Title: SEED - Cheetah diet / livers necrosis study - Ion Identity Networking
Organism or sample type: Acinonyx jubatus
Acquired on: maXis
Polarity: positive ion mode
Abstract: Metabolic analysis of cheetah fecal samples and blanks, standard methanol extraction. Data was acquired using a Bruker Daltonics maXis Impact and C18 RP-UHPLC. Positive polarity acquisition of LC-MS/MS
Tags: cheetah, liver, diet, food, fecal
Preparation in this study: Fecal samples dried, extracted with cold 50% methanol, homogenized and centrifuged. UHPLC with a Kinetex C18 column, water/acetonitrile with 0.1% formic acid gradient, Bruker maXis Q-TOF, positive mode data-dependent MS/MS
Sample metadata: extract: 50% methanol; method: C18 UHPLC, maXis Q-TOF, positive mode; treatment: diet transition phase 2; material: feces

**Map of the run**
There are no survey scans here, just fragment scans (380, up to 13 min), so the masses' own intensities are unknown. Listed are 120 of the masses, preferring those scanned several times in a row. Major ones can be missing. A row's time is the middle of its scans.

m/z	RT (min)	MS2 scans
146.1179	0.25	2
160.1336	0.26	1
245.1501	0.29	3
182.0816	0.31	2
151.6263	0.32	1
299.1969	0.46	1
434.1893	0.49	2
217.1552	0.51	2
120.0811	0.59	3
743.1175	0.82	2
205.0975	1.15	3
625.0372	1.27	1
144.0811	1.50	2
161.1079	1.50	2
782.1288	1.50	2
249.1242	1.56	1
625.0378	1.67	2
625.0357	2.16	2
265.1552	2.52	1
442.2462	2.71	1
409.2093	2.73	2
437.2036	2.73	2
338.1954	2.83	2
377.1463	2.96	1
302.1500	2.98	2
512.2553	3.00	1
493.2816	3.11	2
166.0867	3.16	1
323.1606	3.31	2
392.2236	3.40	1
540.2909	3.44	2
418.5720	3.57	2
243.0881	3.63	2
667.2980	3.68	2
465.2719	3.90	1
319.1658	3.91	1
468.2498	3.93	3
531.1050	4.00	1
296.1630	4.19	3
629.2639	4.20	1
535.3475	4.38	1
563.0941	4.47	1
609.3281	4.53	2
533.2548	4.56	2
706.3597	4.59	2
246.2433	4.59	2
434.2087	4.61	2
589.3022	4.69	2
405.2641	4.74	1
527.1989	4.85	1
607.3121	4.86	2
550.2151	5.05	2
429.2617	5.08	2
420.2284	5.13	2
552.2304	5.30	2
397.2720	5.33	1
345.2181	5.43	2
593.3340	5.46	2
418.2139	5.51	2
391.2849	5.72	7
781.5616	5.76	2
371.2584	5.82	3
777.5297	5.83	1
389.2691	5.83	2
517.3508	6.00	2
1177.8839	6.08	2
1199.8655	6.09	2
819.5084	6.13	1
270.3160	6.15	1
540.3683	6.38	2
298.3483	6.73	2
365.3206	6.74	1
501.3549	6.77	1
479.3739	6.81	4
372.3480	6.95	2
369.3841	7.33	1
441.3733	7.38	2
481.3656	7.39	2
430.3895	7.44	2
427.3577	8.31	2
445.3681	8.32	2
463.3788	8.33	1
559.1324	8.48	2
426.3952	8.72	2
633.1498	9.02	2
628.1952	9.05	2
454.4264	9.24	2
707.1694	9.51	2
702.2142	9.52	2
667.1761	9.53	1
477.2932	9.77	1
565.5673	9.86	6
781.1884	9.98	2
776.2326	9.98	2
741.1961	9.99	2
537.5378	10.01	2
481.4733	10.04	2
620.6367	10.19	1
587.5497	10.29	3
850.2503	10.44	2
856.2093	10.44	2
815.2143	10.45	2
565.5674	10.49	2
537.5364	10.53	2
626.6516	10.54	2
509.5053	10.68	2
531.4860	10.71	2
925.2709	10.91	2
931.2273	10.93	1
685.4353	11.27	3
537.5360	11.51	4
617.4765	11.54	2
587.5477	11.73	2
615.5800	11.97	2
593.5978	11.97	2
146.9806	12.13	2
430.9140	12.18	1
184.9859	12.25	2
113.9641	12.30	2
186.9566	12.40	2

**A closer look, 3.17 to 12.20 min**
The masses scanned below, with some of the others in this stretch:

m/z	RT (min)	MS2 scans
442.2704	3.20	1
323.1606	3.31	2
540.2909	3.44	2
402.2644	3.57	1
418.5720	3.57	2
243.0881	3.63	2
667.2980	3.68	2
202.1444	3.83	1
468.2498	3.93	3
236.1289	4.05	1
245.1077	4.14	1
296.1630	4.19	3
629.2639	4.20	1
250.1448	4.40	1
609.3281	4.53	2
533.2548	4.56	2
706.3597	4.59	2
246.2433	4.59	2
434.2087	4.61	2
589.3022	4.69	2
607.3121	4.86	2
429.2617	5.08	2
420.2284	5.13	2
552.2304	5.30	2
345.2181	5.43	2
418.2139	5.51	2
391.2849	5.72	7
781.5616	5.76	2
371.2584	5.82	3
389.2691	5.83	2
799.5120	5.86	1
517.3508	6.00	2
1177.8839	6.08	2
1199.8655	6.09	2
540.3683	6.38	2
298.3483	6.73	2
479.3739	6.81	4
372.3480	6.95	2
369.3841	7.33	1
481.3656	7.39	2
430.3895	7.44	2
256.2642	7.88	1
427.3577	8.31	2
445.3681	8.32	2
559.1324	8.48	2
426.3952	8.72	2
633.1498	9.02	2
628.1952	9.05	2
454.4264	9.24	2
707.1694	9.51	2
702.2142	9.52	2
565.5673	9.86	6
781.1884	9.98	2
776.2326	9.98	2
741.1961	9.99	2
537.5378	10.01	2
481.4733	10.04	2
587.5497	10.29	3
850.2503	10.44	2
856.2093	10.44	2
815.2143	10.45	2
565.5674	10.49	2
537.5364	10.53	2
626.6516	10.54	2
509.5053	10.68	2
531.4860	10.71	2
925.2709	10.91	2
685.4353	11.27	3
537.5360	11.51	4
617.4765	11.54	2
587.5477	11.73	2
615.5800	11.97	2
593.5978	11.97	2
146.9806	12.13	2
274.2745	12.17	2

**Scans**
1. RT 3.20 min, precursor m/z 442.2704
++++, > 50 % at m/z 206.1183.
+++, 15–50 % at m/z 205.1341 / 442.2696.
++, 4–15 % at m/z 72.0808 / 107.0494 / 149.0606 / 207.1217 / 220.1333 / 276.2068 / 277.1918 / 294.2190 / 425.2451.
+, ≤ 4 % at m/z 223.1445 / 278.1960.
Likely formula C25H35N3O4 ([M+H]+, ion C25H36N3O4+). (p = 0.88).
Annotated peaks:
72.0808 C4H10N+
107.0494 C7H7O+
149.0606 C9H9O2+
205.1341 C12H17N2O+
206.1183 C12H16NO2+
220.1333 C13H18NO2+
276.2068 C16H26N3O+ loss of C9H10O3
277.1918 C16H25N2O2+ loss of C9H11NO2
294.2190 C16H28N3O2+ loss of C9H8O2
425.2451 C25H33N2O4+ loss of NH3
442.2696 precursor
Possible structures for C25H35N3O4 [M+H]+ (probability):
NCCCCN(CCCNC(=O)CCc1ccc(O)cc1)C(=O)CCc1ccc(O)cc1 (in silico) (0.11)
O=C(CCc1ccc(O)cc1)NCCCCNCCCNC(=O)CCc1ccc(O)cc1 (in silico) (0.05)
something else (0.84)

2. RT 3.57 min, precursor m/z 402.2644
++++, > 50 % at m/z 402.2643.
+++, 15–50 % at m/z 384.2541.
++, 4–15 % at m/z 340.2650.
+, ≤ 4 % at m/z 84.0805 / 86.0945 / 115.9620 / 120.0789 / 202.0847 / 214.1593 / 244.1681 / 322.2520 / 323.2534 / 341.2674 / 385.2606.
Likely formula C24H35NO4 ([M+H]+, ion C24H36NO4+). (p = 0.85).
Annotated peaks:
84.0805 C5H10N+
214.1593 C15H20N+ loss of C9H16O4
322.2520 C20H34O3+•
340.2650 C23H34NO+ loss of CH2O3
384.2541 C24H34NO3+ loss of H2O
385.2606 C24H35NO3+•
402.2643 precursor

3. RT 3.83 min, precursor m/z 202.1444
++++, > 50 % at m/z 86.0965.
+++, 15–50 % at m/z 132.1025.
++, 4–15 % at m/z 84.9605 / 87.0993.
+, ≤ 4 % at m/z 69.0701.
Likely formula C10H19NO3 ([M+H]+, ion C10H20NO3+). (p = 0.98).
Annotated peaks:
86.0965 C5H12N+ loss of C5H8O3
132.1025 C6H14NO2+ loss of C4H6O

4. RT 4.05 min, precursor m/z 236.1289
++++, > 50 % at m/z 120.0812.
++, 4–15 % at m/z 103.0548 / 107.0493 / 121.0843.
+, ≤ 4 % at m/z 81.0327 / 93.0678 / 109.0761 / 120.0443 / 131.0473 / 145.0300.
[M+H]+ of Phe-C4:0 (C13H17NO3); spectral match. CCCC(=O)NC(Cc1ccccc1)C(=O)O.
Annotated peaks:
103.0548 C8H7+ loss of C5H11NO3
107.0493 C7H7O+ loss of C6H11NO2
120.0812 C8H10N+ phenylalanine immonium

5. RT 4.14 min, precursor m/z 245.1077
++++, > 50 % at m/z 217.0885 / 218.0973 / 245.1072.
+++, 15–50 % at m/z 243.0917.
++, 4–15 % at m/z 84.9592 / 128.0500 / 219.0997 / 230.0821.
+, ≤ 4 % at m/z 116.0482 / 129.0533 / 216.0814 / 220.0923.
Likely formula C17H12N2 ([M+H]+, ion C17H13N2+). (p = 0.98).
Annotated peaks:
128.0500 C9H6N+ loss of C8H7N
216.0814 C16H10N+ loss of CH3N
217.0885 C16H11N+•
218.0973 C16H12N+ loss of HCN
245.1072 precursor

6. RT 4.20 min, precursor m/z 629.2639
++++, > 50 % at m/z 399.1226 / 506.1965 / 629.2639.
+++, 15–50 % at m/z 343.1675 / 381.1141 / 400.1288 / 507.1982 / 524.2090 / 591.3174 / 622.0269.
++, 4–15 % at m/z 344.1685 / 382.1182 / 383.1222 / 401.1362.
Ion C32H34FN8O5+; neutral C32H33FN8O5, RDBE 20; structure open.

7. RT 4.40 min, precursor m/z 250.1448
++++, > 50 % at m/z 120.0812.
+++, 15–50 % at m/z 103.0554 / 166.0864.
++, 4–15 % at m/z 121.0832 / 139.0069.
Composition C14H20NO3+; not identified further. (p = 1.00).
Annotated peaks:
103.0554 C8H7+ loss of C6H13NO3
120.0812 C8H10N+ loss of C6H10O3
166.0864 C9H12NO2+ loss of C5H8O

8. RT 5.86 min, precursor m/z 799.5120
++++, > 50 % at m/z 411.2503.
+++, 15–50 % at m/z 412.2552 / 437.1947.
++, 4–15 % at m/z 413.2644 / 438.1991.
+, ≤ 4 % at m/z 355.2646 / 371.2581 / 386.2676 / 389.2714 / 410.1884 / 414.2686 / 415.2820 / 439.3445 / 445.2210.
Composition C48H72NaO8+; not identified further. (p = 1.00).
Annotated peaks:
411.2503 C24H36NaO4+
437.1947 C24H30NaO6+

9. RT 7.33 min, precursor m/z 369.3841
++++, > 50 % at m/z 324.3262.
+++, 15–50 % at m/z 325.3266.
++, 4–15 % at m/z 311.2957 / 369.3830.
Composition C23H49N2O+; not identified further. (p = 1.00).
Annotated peaks:
324.3262 C21H42NO+ loss of C2H7N
369.3830 precursor
Possible structures for C23H48N2O [M+H]+ (probability):
Stearamidopropyl dimethylamine, CCCCCCCCCCCCCCCCCC(=O)NCCCN(C)C (0.21)
N-[3-(dimethylamino)propyl]-16-methylheptadecanamide, CC(C)CCCCCCCCCCCCCCC(=O)NCCCN(C)C (0.12)
something else (0.67)

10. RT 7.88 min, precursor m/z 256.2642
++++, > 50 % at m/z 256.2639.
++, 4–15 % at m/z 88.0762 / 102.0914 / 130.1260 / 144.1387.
Likely formula C16H33NO ([M+H]+, ion C16H34NO+). (p = 0.93).
Annotated peaks:
88.0762 C4H10NO+ loss of C12H24
102.0914 C5H12NO+ loss of C11H22
144.1387 C8H18NO+ loss of C8H16
256.2639 precursor

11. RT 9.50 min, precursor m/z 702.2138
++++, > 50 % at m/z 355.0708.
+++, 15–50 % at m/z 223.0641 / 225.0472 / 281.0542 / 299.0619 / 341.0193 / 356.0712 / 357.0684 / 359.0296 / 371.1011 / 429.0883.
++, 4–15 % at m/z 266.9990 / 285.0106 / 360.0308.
Unassigned.

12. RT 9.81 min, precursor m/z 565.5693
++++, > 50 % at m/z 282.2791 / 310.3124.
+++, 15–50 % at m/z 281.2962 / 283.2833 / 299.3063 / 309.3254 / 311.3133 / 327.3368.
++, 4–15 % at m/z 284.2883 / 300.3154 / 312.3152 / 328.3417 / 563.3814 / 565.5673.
Likely N-[2-(hexadecanoylamino)ethyl]octadecanamide, CCCCCCCCCCCCCCCCCC(=O)NCCNC(=O)CCCCCCCCCCCCCCC or a close isomer (C36H72N2O2, [M+H]+). (p = 0.73).
Annotated peaks:
281.2962 C18H37N2+
282.2791 C18H36NO+
299.3063 C18H39N2O+
310.3124 C20H40NO+
327.3368 C20H43N2O+
565.5673 precursor

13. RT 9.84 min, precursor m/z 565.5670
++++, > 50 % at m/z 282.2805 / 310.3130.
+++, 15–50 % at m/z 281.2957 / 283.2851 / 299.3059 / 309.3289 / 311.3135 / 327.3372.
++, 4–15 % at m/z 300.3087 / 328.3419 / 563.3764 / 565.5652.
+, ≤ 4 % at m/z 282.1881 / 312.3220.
Ion formula probably C36H73N2O2+. The call may need more than this one scan. (p = 0.83).
Annotated peaks:
281.2957 C18H37N2+
282.2805 C18H36NO+
299.3059 C18H39N2O+
327.3372 C20H43N2O+
565.5652 precursor
Possible structures for C36H72N2O2 [M+H]+ (probability):
N-[2-(hexadecanoylamino)ethyl]octadecanamide, CCCCCCCCCCCCCCCCCC(=O)NCCNC(=O)CCCCCCCCCCCCCCC (0.11)
CCCCCCCCCCCCCCCC(=O)NCCN(CC)C(=O)CCCCCCCCCCCCCCC (in silico) (0.05)
something else (0.84)

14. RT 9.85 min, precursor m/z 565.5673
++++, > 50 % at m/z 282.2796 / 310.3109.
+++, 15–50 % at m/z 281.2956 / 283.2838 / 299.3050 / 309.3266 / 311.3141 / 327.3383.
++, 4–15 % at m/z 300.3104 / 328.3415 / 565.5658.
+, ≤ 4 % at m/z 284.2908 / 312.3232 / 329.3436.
Likely N-[2-(hexadecanoylamino)ethyl]octadecanamide, CCCCCCCCCCCCCCCCCC(=O)NCCNC(=O)CCCCCCCCCCCCCCC or a close isomer (C36H72N2O2, [M+H]+). (p = 0.73). Likely class: Fatty Acyls.
Annotated peaks:
281.2956 C18H37N2+
282.2796 C18H36NO+
309.3266 C20H41N2+
310.3109 C20H40NO+
327.3383 C20H43N2O+
565.5658 precursor

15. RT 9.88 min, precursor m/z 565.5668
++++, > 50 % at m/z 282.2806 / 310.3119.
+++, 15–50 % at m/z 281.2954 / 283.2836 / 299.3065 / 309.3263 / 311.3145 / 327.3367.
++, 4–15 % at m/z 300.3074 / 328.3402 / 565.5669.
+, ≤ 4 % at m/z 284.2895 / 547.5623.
Likely N-[2-(hexadecanoylamino)ethyl]octadecanamide, CCCCCCCCCCCCCCCCCC(=O)NCCNC(=O)CCCCCCCCCCCCCCC or a close isomer (C36H72N2O2, [M+H]+). (p = 0.73).
Annotated peaks:
281.2954 C18H37N2+
282.2806 C18H36NO+
299.3065 C18H39N2O+
309.3263 C20H41N2+
310.3119 C20H40NO+
327.3367 C20H43N2O+
565.5669 precursor

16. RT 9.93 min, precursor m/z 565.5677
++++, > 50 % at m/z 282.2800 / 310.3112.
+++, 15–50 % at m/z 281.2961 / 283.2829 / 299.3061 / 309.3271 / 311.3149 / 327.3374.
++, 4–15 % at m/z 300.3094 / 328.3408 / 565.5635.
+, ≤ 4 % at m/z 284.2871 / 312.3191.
Likely N-[2-(hexadecanoylamino)ethyl]octadecanamide, CCCCCCCCCCCCCCCCCC(=O)NCCNC(=O)CCCCCCCCCCCCCCC or a close isomer (C36H72N2O2, [M+H]+). (p = 0.73).
Annotated peaks:
281.2961 C18H37N2+
282.2800 C18H36NO+
299.3061 C18H39N2O+
309.3271 C20H41N2+
310.3112 C20H40NO+
327.3374 C20H43N2O+
565.5635 precursor

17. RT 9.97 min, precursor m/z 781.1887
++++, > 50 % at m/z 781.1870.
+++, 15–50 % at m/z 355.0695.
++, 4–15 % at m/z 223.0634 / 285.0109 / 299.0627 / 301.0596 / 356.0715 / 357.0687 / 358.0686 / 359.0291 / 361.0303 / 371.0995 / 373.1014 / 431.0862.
Not annotated.

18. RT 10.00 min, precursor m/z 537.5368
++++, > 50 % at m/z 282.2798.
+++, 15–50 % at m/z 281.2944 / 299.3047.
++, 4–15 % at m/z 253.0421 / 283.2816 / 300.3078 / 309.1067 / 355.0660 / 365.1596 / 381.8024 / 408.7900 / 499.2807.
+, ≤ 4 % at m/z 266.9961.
Likely formula C34H68N2O2 ([M+H]+, ion C34H69N2O2+). A better scan would help confirm this. (p = 0.86).
Annotated peaks:
282.2798 C18H36NO+
Possible structures for C34H68N2O2 [M+H]+ (probability):
N-[2-(hexadecanoylamino)ethyl]hexadecanamide, CCCCCCCCCCCCCCCC(=O)NCCNC(=O)CCCCCCCCCCCCCCC (0.24)
2-hexyl-N-[2-(2-hexyldecanoylamino)ethyl]decanamide, CCCCCCCCC(CCCCCC)C(=O)NCCNC(=O)C(CCCCCC)CCCCCCCC (0.04)
something else (0.72)

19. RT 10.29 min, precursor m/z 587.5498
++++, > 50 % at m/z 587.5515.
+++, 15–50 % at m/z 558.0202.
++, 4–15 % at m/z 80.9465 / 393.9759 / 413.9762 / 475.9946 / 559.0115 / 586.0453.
Composition C36H72N2NaO2+; not identified further. Another ion of the same compound would help confirm this.

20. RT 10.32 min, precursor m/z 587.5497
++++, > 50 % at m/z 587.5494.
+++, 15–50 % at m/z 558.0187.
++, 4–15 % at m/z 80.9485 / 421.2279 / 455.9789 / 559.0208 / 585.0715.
Composition C36H72N2NaO2+; not identified further. Another ion of the same compound would help confirm this.

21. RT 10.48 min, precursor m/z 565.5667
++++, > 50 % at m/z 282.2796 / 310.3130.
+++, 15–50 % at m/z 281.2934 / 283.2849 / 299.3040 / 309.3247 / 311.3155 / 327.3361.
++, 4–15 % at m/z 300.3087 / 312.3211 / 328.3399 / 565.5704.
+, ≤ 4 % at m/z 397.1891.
Ion formula probably C36H73N2O2+. The call may need more than this one scan.

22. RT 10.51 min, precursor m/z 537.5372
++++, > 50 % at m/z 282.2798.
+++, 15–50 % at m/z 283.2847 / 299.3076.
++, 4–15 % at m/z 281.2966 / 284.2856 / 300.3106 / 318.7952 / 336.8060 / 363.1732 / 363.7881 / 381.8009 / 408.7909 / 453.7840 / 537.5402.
[M+H]+ of C34H68N2O2; a weak lead is N-[2-(hexadecanoylamino)ethyl]hexadecanamide, CCCCCCCCCCCCCCCC(=O)NCCNC(=O)CCCCCCCCCCCCCCC or something close to it. (p = 0.64).
Annotated peaks:
281.2966 C18H37N2+
282.2798 C18H36NO+
299.3076 C18H39N2O+
537.5402 precursor

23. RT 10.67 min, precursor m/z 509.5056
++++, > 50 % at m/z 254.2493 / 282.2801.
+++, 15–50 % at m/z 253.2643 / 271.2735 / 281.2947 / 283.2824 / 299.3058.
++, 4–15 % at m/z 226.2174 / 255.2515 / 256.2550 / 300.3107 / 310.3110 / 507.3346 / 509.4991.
[M+H]+ of C32H64N2O2; a weak lead is N-[2-(tetradecanoylamino)ethyl]hexadecanamide, CCCCCCCCCCCCCCCC(=O)NCCNC(=O)CCCCCCCCCCCCC or something close to it. (p = 0.50). Likely class: Fatty Acyls.
Annotated peaks:
226.2174 C14H28NO+
253.2643 C16H33N2+
254.2493 C16H32NO+
281.2947 C18H37N2+
282.2801 C18H36NO+
299.3058 C18H39N2O+
310.3110 C20H40NO+ loss of C12H25NO

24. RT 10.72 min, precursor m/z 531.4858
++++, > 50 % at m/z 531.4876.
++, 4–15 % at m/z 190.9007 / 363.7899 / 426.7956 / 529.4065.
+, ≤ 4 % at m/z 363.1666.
Appears at about the same time as scan 23, and the two masses fit one molecule, C32H64N2O2, as [M+H]+ there and [M+Na]+ here. That would make the ion C32H64N2NaO2+.

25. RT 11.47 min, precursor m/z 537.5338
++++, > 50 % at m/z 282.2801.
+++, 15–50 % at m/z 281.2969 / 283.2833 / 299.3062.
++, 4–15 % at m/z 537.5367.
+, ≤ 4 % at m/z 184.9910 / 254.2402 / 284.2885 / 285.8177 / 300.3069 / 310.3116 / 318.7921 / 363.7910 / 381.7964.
[M+H]+ of C34H68N2O2; a weak lead is N-[2-(hexadecanoylamino)ethyl]hexadecanamide, CCCCCCCCCCCCCCCC(=O)NCCNC(=O)CCCCCCCCCCCCCCC or something close to it. (p = 0.68).
Annotated peaks:
281.2969 C18H37N2+
282.2801 C18H36NO+
299.3062 C18H39N2O+
537.5367 precursor

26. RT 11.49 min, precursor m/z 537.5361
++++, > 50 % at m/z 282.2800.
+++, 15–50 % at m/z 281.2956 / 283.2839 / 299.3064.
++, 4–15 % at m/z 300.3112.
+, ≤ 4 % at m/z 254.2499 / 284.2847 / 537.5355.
[M+H]+ of C34H68N2O2; a weak lead is N-[2-(hexadecanoylamino)ethyl]hexadecanamide, CCCCCCCCCCCCCCCC(=O)NCCNC(=O)CCCCCCCCCCCCCCC or something close to it. (p = 0.68).
Annotated peaks:
281.2956 C18H37N2+
282.2800 C18H36NO+
299.3064 C18H39N2O+
537.5355 precursor

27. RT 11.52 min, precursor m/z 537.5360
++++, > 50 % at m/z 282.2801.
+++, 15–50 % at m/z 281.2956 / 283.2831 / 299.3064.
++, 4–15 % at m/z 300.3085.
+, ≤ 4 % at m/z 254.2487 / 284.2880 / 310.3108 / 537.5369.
[M+H]+ of C34H68N2O2; a weak lead is N-[2-(hexadecanoylamino)ethyl]hexadecanamide, CCCCCCCCCCCCCCCC(=O)NCCNC(=O)CCCCCCCCCCCCCCC or something close to it. (p = 0.68). Likely class: Fatty Acyls.
Annotated peaks:
281.2956 C18H37N2+
282.2801 C18H36NO+
299.3064 C18H39N2O+
537.5369 precursor

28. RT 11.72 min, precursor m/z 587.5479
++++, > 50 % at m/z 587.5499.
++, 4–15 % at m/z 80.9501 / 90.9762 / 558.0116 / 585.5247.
Likely inorganic or metal-containing ion. (p = 0.80)

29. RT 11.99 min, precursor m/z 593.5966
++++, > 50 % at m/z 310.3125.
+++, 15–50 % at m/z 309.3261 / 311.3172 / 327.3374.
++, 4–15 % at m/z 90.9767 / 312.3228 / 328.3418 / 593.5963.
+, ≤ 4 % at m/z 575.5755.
Likely CCCCCCCCCCCCCCCCCC(=O)NCCNC(=O)CCCCCCCCCCCCCCCCC or a close isomer (C38H76N2O2, [M+H]+). (p = 0.75).
Annotated peaks:
309.3261 C20H41N2+
310.3125 C20H40NO+
327.3374 C20H43N2O+
593.5963 precursor

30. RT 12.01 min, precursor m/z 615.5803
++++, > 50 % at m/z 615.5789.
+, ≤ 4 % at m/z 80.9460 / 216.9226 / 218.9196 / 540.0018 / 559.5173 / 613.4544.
Appears at about the same time as scan 29, and the two masses fit one molecule, C38H76N2O2, as [M+H]+ there and [M+Na]+ here. Without that clue: Likely inorganic or metal-containing ion. A better scan would help confirm this. (p = 0.78)

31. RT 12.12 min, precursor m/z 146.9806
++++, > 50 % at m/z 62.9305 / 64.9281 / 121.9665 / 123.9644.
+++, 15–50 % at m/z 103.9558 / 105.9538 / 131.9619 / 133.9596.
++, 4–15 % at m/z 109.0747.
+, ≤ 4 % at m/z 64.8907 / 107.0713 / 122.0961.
Likely inorganic or metal-containing ion. (p = 0.80)

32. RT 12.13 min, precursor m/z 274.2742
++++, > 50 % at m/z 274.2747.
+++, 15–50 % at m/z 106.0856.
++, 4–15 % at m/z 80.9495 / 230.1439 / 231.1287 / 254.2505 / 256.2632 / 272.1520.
Ion formula probably C16H36NO2+.

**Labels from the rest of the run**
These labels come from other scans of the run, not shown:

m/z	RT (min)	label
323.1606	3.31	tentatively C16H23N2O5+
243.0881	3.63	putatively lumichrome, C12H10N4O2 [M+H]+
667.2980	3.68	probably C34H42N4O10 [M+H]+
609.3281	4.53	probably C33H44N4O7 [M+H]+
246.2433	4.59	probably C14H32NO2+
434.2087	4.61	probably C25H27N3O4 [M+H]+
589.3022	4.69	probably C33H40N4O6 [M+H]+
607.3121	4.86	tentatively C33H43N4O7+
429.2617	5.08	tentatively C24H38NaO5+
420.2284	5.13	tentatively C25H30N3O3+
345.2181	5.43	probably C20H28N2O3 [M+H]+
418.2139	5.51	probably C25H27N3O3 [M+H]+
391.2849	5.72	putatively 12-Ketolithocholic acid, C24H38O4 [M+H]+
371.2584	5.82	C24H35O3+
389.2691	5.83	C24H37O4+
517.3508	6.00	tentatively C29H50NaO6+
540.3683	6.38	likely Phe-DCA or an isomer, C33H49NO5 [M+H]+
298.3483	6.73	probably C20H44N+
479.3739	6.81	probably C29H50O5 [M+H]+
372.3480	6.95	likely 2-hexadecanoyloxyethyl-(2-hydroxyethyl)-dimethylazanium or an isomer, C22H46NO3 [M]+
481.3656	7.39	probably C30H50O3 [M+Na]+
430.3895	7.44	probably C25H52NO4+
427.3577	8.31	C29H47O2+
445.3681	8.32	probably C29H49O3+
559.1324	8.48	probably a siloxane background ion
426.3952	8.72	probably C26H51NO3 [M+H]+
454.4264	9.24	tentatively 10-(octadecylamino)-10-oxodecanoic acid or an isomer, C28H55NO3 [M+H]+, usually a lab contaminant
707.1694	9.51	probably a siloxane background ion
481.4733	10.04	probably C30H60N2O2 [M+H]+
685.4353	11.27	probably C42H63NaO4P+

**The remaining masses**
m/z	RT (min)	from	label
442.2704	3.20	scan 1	probably C25H35N3O4 [M+H]+
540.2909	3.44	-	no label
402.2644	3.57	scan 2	probably C24H35NO4 [M+H]+
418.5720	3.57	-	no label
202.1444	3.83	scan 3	probably C10H19NO3 [M+H]+
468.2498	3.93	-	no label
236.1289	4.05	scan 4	putatively Phe-C4:0, C13H17NO3 [M+H]+
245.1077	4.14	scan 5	probably C17H12N2 [M+H]+
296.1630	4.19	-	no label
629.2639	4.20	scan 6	C32H34FN8O5+
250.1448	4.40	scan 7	C14H20NO3+
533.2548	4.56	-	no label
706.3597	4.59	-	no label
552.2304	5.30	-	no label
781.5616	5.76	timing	probably [2M+H]+ of the molecule that gives 391.2849 (putatively 12-Ketolithocholic acid)
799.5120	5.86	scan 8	C48H72NaO8+
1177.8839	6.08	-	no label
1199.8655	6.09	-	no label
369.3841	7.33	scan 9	C23H49N2O+
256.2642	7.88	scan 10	probably C16H33NO [M+H]+
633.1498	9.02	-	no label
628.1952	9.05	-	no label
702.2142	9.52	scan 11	no label
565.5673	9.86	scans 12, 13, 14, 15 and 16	likely N-[2-(hexadecanoylamino)ethyl]octadecanamide or an isomer, C36H72N2O2 [M+H]+, usually a lab contaminant
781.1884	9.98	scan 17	no label
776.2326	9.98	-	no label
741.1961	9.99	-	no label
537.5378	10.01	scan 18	probably C34H68N2O2 [M+H]+
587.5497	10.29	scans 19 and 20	probably C36H72N2NaO2+
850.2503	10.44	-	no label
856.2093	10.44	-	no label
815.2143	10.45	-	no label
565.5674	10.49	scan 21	tentatively C36H73N2O2+
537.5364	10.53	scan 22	tentatively N-[2-(hexadecanoylamino)ethyl]hexadecanamide or an isomer, C34H68N2O2 [M+H]+, usually a lab contaminant
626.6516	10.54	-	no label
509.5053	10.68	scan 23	tentatively N-[2-(tetradecanoylamino)ethyl]hexadecanamide or an isomer, C32H64N2O2 [M+H]+, usually a lab contaminant
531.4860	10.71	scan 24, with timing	probably [M+Na]+ of the molecule that gives 509.5053 (C32H64N2O2), usually a lab contaminant
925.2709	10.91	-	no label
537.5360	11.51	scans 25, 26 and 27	tentatively N-[2-(hexadecanoylamino)ethyl]hexadecanamide or an isomer, C34H68N2O2 [M+H]+, usually a lab contaminant
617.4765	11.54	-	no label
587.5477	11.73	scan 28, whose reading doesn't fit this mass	no label
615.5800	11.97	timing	probably [M+Na]+ of the molecule that gives 593.5978 (C38H76N2O2), usually a lab contaminant
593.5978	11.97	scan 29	likely CCCCCCCCCCCCCCCCCC(=O)NCCNC(=O)CCCCCCCCCCCCCCCCC or an isomer, C38H76N2O2 [M+H]+, usually a lab contaminant
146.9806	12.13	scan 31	probably an inorganic or metal-containing ion
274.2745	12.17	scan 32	tentatively C16H36NO2+

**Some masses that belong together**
- At 5.72 min, 2 masses probably come from one molecule, putatively 12-Ketolithocholic acid (C24H38O4): 391.2849 [M+H]+ and 781.5616 [2M+H]+.
- At 10.68 min, 2 masses probably come from one molecule, tentatively N-[2-(tetradecanoylamino)ethyl]hexadecanamide or an isomer (C32H64N2O2), usually a lab contaminant: 509.5053 [M+H]+ and 531.4860 [M+Na]+.
- At 11.97 min, 2 masses probably come from one molecule, likely CCCCCCCCCCCCCCCCCC(=O)NCCNC(=O)CCCCCCCCCCCCCCCCC or an isomer (C38H76N2O2), usually a lab contaminant: 593.5978 [M+H]+ and 615.5800 [M+Na]+.